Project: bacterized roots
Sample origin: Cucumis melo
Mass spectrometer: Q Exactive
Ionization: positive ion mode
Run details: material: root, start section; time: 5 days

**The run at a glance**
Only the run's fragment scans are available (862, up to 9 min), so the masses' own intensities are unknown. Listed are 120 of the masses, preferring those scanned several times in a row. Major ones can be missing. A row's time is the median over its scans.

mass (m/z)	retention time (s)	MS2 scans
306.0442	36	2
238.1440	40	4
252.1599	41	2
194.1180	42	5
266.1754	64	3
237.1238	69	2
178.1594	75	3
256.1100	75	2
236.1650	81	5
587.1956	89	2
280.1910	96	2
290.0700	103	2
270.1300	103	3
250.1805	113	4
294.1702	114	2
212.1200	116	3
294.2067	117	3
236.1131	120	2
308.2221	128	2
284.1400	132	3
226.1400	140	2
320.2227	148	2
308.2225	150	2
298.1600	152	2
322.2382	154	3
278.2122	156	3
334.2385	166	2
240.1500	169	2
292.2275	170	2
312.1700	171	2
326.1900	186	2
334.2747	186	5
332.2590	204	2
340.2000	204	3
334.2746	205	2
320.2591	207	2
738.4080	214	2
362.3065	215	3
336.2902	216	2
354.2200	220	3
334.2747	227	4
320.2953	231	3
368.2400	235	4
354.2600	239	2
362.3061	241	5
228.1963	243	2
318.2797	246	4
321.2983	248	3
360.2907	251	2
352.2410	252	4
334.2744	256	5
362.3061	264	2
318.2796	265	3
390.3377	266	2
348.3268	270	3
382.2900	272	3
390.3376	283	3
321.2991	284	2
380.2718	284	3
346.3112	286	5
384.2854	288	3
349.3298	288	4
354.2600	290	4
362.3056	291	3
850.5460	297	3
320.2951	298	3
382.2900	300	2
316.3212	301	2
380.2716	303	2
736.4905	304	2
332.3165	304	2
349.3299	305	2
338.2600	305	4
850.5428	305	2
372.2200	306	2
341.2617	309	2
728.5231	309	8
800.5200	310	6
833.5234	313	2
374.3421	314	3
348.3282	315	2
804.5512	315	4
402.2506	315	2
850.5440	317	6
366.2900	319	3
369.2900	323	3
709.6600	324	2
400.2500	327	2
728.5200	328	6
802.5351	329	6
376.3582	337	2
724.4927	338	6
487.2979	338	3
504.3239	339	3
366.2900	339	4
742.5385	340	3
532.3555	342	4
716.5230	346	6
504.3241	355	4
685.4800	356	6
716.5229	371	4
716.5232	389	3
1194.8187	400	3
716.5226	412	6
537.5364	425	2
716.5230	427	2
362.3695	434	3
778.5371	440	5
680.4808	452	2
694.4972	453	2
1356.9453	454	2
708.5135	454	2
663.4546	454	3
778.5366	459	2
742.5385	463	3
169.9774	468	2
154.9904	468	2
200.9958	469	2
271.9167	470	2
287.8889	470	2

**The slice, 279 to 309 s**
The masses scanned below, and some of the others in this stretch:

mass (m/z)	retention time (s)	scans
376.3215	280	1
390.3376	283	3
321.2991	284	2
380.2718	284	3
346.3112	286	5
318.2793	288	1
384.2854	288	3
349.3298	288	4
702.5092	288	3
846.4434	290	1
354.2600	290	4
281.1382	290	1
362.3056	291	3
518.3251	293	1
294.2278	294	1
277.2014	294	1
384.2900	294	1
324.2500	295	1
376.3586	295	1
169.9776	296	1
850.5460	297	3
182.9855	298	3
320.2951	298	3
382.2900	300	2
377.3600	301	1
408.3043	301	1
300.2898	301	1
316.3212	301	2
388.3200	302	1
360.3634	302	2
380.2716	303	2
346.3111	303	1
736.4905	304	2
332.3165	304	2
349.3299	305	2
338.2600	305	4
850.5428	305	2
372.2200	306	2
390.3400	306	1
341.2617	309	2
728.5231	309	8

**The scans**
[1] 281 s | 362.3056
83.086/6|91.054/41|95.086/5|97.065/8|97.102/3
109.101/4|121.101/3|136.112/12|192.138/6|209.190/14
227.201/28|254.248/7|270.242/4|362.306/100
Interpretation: Ion formula C23H40NO2+; adduct and structure open. Estimated probability 1.00.
Peaks: 83.086 = C6H11+; 91.054 = C7H7+; 95.086 = C7H11+; 97.065 = C6H9O+; 97.102 = C7H13+; 109.101 = C8H13+; 121.101 = C9H13+; 136.112 = C9H14N+; 192.138 = C12H18NO+ (loss of C11H22O); 209.190 = C14H25O+ (loss of C9H15NO); 227.201 = C14H27O2+ (loss of C9H13N); 254.248 = C16H32NO+ (loss of C7H8O); 270.242 = C16H32NO2+ (loss of C7H8); 362.306 = C23H40NO2+ (precursor)

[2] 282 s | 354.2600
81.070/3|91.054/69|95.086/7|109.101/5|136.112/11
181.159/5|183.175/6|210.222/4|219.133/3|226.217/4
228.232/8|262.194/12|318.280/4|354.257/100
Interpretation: By mass alone: 136.112 C9H14N+, 109.101 C8H13+, 95.086 C7H11+, 91.054 C7H7+. No formula scored well. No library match.

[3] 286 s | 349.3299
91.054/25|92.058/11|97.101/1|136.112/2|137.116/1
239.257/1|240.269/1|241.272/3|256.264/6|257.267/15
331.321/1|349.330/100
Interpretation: By mass alone: 136.112 C9H14N+, 91.054 C7H7+. No formula scored well. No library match.

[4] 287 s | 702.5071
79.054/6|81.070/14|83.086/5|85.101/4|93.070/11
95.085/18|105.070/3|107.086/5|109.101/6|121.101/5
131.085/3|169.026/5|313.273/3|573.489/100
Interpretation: Ion formula C38H73NO8P+; adduct and structure open. Estimated probability 0.99. Likely class: Glycerophospholipids.
Peaks: 79.054 = C6H7+; 81.070 = C6H9+; 83.086 = C6H11+; 85.101 = C6H13+; 93.070 = C7H9+; 95.085 = C7H11+; 107.086 = C8H11+; 109.101 = C8H13+; 121.101 = C9H13+; 169.026 = C4H10O5P+; 573.489 = C37H65O4+

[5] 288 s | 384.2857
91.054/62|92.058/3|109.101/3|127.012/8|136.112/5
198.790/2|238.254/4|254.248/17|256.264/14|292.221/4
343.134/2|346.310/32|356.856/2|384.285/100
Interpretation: Best ion formula, uncertain: C23H39NNaO2+. This ion alone may not settle the call. Estimated probability 0.83.
Peaks: 91.054 = C7H7+; 109.101 = C8H13+; 136.112 = C9H14N+; 238.254 = C16H32N+ (loss of C7H7NaO2); 254.248 = C16H32NO+ (loss of C7H7NaO); 256.264 = C16H34NO+ (loss of C7H5NaO); 384.285 = C23H39NNaO2+ (precursor)

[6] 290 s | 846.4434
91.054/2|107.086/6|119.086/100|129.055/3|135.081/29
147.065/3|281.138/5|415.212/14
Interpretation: By mass alone: 119.086 C9H11+, 107.086 C8H11+. No formula scored well. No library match.

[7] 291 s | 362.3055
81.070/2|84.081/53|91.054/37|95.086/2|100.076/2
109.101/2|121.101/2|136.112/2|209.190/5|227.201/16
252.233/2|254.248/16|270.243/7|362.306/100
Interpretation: Likely formula C23H40NO2 ([M]+, ion C23H40NO2+). Estimated probability 0.87.
Peaks: 84.081 = C5H10N+; 91.054 = C7H7+; 95.086 = C7H11+; 100.076 = C5H10NO+; 121.101 = C9H13+; 136.112 = C9H14N+; 209.190 = C14H25O+ (loss of C9H15NO); 227.201 = C14H27O2+ (loss of C9H13N); 254.248 = C16H32NO+ (loss of C7H8O); 270.243 = C16H32NO2+ (loss of C7H8); 362.306 = C23H40NO2+ (precursor)

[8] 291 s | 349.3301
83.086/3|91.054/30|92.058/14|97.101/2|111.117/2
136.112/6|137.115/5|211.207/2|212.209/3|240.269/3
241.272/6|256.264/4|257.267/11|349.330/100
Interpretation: Best ion formula, uncertain: C23H42NO+. The selected precursor is its M+1 isotope peak. Estimated probability 0.74.

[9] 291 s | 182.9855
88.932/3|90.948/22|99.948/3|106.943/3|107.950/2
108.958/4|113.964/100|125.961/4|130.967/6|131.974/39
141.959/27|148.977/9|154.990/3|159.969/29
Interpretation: Reads as inorganic or metal-containing ion. Estimated probability 0.80.

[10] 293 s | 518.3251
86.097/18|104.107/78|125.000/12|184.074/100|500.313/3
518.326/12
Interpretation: [M+H]+ of LPC 18:3, C26H48NO7P (rule-based lipid annotation).
Peaks: 86.097 = C5H12N+; 104.107 = C5H14NO+; 125.000 = C2H6O4P+; 184.074 = C5H15NO4P+; 518.326 = C26H49NO7P+ (precursor)

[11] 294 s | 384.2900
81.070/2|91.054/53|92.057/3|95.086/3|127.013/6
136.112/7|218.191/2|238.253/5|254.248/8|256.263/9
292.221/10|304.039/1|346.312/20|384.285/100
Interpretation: By mass alone: 136.112 C9H14N+, 95.086 C7H11+, 91.054 C7H7+. No formula scored well. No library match.

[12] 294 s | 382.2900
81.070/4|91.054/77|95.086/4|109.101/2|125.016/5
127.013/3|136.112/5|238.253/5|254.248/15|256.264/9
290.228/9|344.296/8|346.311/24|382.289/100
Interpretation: By mass alone: 136.112 C9H14N+, 91.054 C7H7+. No formula scored well. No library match.

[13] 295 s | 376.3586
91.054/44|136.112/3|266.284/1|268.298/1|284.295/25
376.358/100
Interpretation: [M]+ of C25H46NO; a weak lead is benzyl-(2-hydroxyhexadecyl)-dimethylazanium, CCCCCCCCCCCCCCC(O)C[N+](C)(C)Cc1ccccc1 or something close to it. Estimated probability 0.51. Likely class: Benzene and substituted derivatives.
Candidates for C25H46NO [M]+, with the chance of each: benzyl-(2-hydroxyhexadecyl)-dimethylazanium, CCCCCCCCCCCCCCC(O)C[N+](C)(C)Cc1ccccc1 (0.28); other (0.72)
Peaks: 91.054 = C7H7+; 136.112 = C9H14N+; 284.295 = C18H38NO+ (loss of C7H8); 376.358 = C25H46NO+ (precursor)

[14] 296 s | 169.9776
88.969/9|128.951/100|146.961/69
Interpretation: Reads as inorganic or metal-containing ion. Estimated probability 0.80.

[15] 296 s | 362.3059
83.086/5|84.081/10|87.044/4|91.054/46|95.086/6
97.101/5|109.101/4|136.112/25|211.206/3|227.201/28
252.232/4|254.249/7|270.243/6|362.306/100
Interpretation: Ion formula C23H40NO2+; adduct and structure open. Estimated probability 1.00.
Peaks: 83.086 = C6H11+; 84.081 = C5H10N+; 87.044 = C4H7O2+; 91.054 = C7H7+; 95.086 = C7H11+; 97.101 = C7H13+; 109.101 = C8H13+; 136.112 = C9H14N+; 211.206 = C14H27O+ (loss of C9H13NO); 227.201 = C14H27O2+ (loss of C9H13N); 252.232 = C16H30NO+ (loss of C7H10O); 254.249 = C16H32NO+ (loss of C7H8O); 270.243 = C16H32NO2+ (loss of C7H8); 362.306 = C23H40NO2+ (precursor)

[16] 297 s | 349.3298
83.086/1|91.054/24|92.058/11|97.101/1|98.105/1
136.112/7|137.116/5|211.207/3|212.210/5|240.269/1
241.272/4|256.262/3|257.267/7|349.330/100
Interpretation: Best ion formula, uncertain: C23H42NO+. The selected precursor is its M+1 isotope peak. Estimated probability 0.76.

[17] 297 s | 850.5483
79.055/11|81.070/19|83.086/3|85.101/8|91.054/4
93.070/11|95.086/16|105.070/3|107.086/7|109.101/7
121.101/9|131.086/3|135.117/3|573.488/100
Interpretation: phosphatidylinositol; PI 34:3; C43H77O13P; [M+NH4]+.
Peaks: 79.055 = C6H7+; 81.070 = C6H9+; 85.101 = C6H13+; 93.070 = C7H9+; 95.086 = C7H11+; 107.086 = C8H11+; 109.101 = C8H13+; 121.101 = C9H13+; 573.488 = C37H65O4+

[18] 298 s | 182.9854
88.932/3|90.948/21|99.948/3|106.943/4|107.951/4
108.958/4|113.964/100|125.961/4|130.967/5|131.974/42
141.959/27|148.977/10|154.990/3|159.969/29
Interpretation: Likely iron adduct ion: FeC5H7N2O2+. Estimated probability 0.91.

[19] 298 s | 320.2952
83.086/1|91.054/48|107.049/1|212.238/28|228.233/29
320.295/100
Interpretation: Likely formula C21H38NO ([M]+, ion C21H38NO+). Estimated probability 0.91. Likely class: Benzene and substituted derivatives.
Peaks: 91.054 = C7H7+; 212.238 = C14H30N+ (loss of C7H8O); 228.233 = C14H30NO+ (loss of C7H8); 320.295 = C21H38NO+ (precursor)

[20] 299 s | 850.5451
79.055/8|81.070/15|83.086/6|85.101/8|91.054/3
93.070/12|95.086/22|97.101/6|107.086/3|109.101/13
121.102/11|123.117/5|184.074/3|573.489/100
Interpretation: Lipid: PI 34:3 (C43H77O13P, [M+NH4]+).
Peaks: 79.055 = C6H7+; 81.070 = C6H9+; 83.086 = C6H11+; 85.101 = C6H13+; 93.070 = C7H9+; 95.086 = C7H11+; 97.101 = C7H13+; 109.101 = C8H13+; 121.102 = C9H13+; 123.117 = C9H15+; 573.489 = C37H65O4+

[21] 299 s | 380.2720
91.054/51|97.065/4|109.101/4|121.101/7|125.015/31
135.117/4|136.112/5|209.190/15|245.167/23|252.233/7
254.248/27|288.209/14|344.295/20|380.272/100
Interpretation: Mass differences fit HCl to 344.295. By mass alone: 136.112 C9H14N+, 135.117 C10H15+, 121.101 C9H13+, 109.101 C8H13+, 97.065 C6H9O+, 91.054 C7H7+. Tentative formulas, best first: C22H39NO2P+, score 0.09. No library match.

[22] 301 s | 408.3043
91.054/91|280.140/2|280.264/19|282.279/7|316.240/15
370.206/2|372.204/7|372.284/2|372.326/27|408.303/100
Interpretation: Mass differences fit HCl to 372.326. By mass alone: 91.054 C7H7+. No formula scored well. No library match.

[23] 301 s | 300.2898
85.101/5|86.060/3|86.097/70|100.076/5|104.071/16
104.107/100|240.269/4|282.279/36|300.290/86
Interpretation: Likely formula C18H37NO2 ([M+H]+, ion C18H38NO2+). Estimated probability 0.74.
Peaks: 85.101 = C6H13+; 86.097 = C5H12N+; 100.076 = C5H10NO+; 104.071 = C4H10NO2+ (loss of C14H28); 104.107 = C5H14NO+ (loss of C13H24O); 282.279 = C18H36NO+ (loss of H2O); 300.290 = C18H38NO2+ (precursor)

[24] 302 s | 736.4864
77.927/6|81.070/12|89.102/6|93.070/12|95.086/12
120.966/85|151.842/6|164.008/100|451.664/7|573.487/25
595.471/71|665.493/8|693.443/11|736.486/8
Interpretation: Likely formula C39H72NO8P ([M+Na]+, ion C39H72NNaO8P+). Estimated probability 0.79. Likely class: Glycerophospholipids. A better scan would help confirm this.
Peaks: 81.070 = C6H9+; 93.070 = C7H9+; 95.086 = C7H11+; 164.008 = C2H8NNaO4P+; 665.493 = C39H70O6P+ (loss of H2NNaO2); 736.486 = C39H72NNaO8P+ (precursor)

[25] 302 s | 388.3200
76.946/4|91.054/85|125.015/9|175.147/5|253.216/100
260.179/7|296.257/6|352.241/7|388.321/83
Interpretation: Likely formula C25H42NO2 ([M]+, ion C25H42NO2+). Estimated probability 0.82. Likely class: Benzene and substituted derivatives.
Peaks: 91.054 = C7H7+; 253.216 = C16H29O2+ (loss of C9H13N); 388.321 = C25H42NO2+ (precursor)

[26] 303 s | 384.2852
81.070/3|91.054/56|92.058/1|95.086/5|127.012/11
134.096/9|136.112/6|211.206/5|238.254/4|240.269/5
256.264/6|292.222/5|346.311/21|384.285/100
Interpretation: By mass alone: 136.112 C9H14N+, 134.096 C9H12N+, 95.086 C7H11+, 91.054 C7H7+, 81.070 C6H9+. No formula scored well. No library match.

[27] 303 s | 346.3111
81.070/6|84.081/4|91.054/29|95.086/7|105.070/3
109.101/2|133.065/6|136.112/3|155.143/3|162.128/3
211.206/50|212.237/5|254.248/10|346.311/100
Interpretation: Ion formula C23H40NO+; adduct and structure open. Estimated probability 1.00. Likely class: Benzene and substituted derivatives.
Peaks: 81.070 = C6H9+; 84.081 = C5H10N+; 91.054 = C7H7+; 95.086 = C7H11+; 105.070 = C8H9+; 109.101 = C8H13+; 133.065 = C9H9O+; 136.112 = C9H14N+; 155.143 = C10H19O+ (loss of C13H21N); 162.128 = C11H16N+ (loss of C12H24O); 211.206 = C14H27O+ (loss of C9H13N); 212.237 = C14H30N+ (loss of C9H10O); 254.248 = C16H32NO+ (loss of C7H8); 346.311 = C23H40NO+ (precursor)

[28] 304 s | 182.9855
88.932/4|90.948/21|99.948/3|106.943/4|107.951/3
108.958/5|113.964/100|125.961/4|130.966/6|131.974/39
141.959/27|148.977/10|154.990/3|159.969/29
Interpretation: Reads as inorganic or metal-containing ion. Estimated probability 0.80.

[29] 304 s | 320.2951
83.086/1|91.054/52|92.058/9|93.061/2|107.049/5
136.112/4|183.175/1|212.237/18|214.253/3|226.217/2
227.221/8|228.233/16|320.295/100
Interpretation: Likely formula C21H38NO ([M]+, ion C21H38NO+). Estimated probability 0.89. Likely class: Benzene and substituted derivatives.
Peaks: 91.054 = C7H7+; 107.049 = C7H7O+; 136.112 = C9H14N+ (loss of C12H24O); 212.237 = C14H30N+ (loss of C7H8O); 214.253 = C14H32N+ (loss of C7H6O); 228.233 = C14H30NO+ (loss of C7H8); 320.295 = C21H38NO+ (precursor)

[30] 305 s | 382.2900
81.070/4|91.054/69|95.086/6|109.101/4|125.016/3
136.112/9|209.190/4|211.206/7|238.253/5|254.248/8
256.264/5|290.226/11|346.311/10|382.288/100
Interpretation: By mass alone: 136.112 C9H14N+, 109.101 C8H13+, 95.086 C7H11+, 91.054 C7H7+, 81.070 C6H9+. No formula scored well. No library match.

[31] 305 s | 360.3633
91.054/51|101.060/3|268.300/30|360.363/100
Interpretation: [M]+ of C25H46N; a weak lead is Cetalkonium, CCCCCCCCCCCCCCCC[N+](C)(C)Cc1ccccc1 or something close to it. Estimated probability 0.66. Likely class: Benzene and substituted derivatives.
Peaks: 91.054 = C7H7+; 268.300 = C18H38N+ (loss of C7H8); 360.363 = C25H46N+ (precursor)

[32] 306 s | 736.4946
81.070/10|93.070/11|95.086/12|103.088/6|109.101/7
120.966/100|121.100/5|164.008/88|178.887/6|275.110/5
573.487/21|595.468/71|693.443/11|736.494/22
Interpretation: Ion formula C39H72NNaO8P+; adduct and structure open. Estimated probability 0.92. Likely class: Glycerophospholipids.
Peaks: 81.070 = C6H9+; 93.070 = C7H9+; 95.086 = C7H11+; 109.101 = C8H13+; 121.100 = C9H13+; 164.008 = C2H8NNaO4P+; 595.468 = C37H64NaO4+ (loss of C2H8NO4P); 736.494 = C39H72NNaO8P+ (precursor)

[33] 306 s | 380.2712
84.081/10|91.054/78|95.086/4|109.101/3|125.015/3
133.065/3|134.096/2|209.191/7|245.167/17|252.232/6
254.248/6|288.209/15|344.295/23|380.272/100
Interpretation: Mass differences fit HCl to 344.295. By mass alone: 91.054 C7H7+, 84.081 C5H10N+. No formula scored well. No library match.

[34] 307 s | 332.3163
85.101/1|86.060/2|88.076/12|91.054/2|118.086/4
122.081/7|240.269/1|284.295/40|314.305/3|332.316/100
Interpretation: Likely formula C19H41NO3 ([M+H]+, ion C19H42NO3+). Estimated probability 0.77.
Candidates for C19H41NO3 [M+H]+, with the chance of each: CCCCCCCCCCCCCCC[N+]([O-])(CCO)CCO (in silico) (0.20); other (0.80)
Peaks: 88.076 = C4H10NO+; 91.054 = C7H7+; 118.086 = C5H12NO2+; 122.081 = C4H12NO3+; 284.295 = C18H38NO+ (loss of CH4O2); 314.305 = C19H40NO2+ (loss of H2O); 332.316 = C19H42NO3+ (precursor)

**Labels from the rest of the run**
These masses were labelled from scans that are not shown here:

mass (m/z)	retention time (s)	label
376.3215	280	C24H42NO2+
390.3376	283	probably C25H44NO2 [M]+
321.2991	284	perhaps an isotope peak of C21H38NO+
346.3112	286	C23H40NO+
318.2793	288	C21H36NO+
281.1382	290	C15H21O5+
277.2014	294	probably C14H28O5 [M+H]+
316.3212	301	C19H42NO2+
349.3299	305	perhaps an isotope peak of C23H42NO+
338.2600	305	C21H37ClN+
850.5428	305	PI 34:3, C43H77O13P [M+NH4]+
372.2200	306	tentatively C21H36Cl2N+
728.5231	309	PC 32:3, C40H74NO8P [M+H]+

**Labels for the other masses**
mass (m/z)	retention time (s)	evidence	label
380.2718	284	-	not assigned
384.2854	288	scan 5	tentatively C23H39NNaO2+
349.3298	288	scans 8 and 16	perhaps an isotope peak of C23H42NO+
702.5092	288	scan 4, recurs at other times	C38H73NO8P+ (perhaps background, or a peak's tail)
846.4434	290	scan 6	not assigned
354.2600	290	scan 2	not assigned
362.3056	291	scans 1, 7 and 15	probably C23H40NO2 [M]+
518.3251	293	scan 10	LPC 18:3, C26H48NO7P [M+H]+
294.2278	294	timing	probably [M+NH4]+ of the molecule that gives 277.2014 (C14H28O5)
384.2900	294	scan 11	not assigned
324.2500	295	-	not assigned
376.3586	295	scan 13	tentatively benzyl-(2-hydroxyhexadecyl)-dimethylazanium or an isomer, C25H46NO [M]+, usually a lab contaminant
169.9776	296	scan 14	probably an inorganic or metal-containing ion
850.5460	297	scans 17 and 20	PI 34:3, C43H77O13P [M+NH4]+
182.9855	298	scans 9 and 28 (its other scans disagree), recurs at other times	probably an inorganic or metal-containing ion (perhaps background, or a peak's tail)
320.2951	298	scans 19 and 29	probably C21H38NO [M]+
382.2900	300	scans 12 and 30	not assigned
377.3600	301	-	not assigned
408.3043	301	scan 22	not assigned
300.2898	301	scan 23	probably C18H37NO2 [M+H]+
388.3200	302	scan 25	probably C25H42NO2 [M]+
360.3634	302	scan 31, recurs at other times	tentatively Cetalkonium or an isomer, C25H46N [M]+, usually a lab contaminant (perhaps background, or a peak's tail)
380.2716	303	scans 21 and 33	not assigned
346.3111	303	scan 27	C23H40NO+
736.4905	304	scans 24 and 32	probably C39H72NO8P [M+Na]+
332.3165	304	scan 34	probably C19H41NO3 [M+H]+
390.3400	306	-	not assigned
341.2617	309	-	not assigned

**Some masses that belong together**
- At 294 s, 2 masses probably come from one molecule, C14H28O5: 277.2014 [M+H]+ and 294.2278 [M+NH4]+.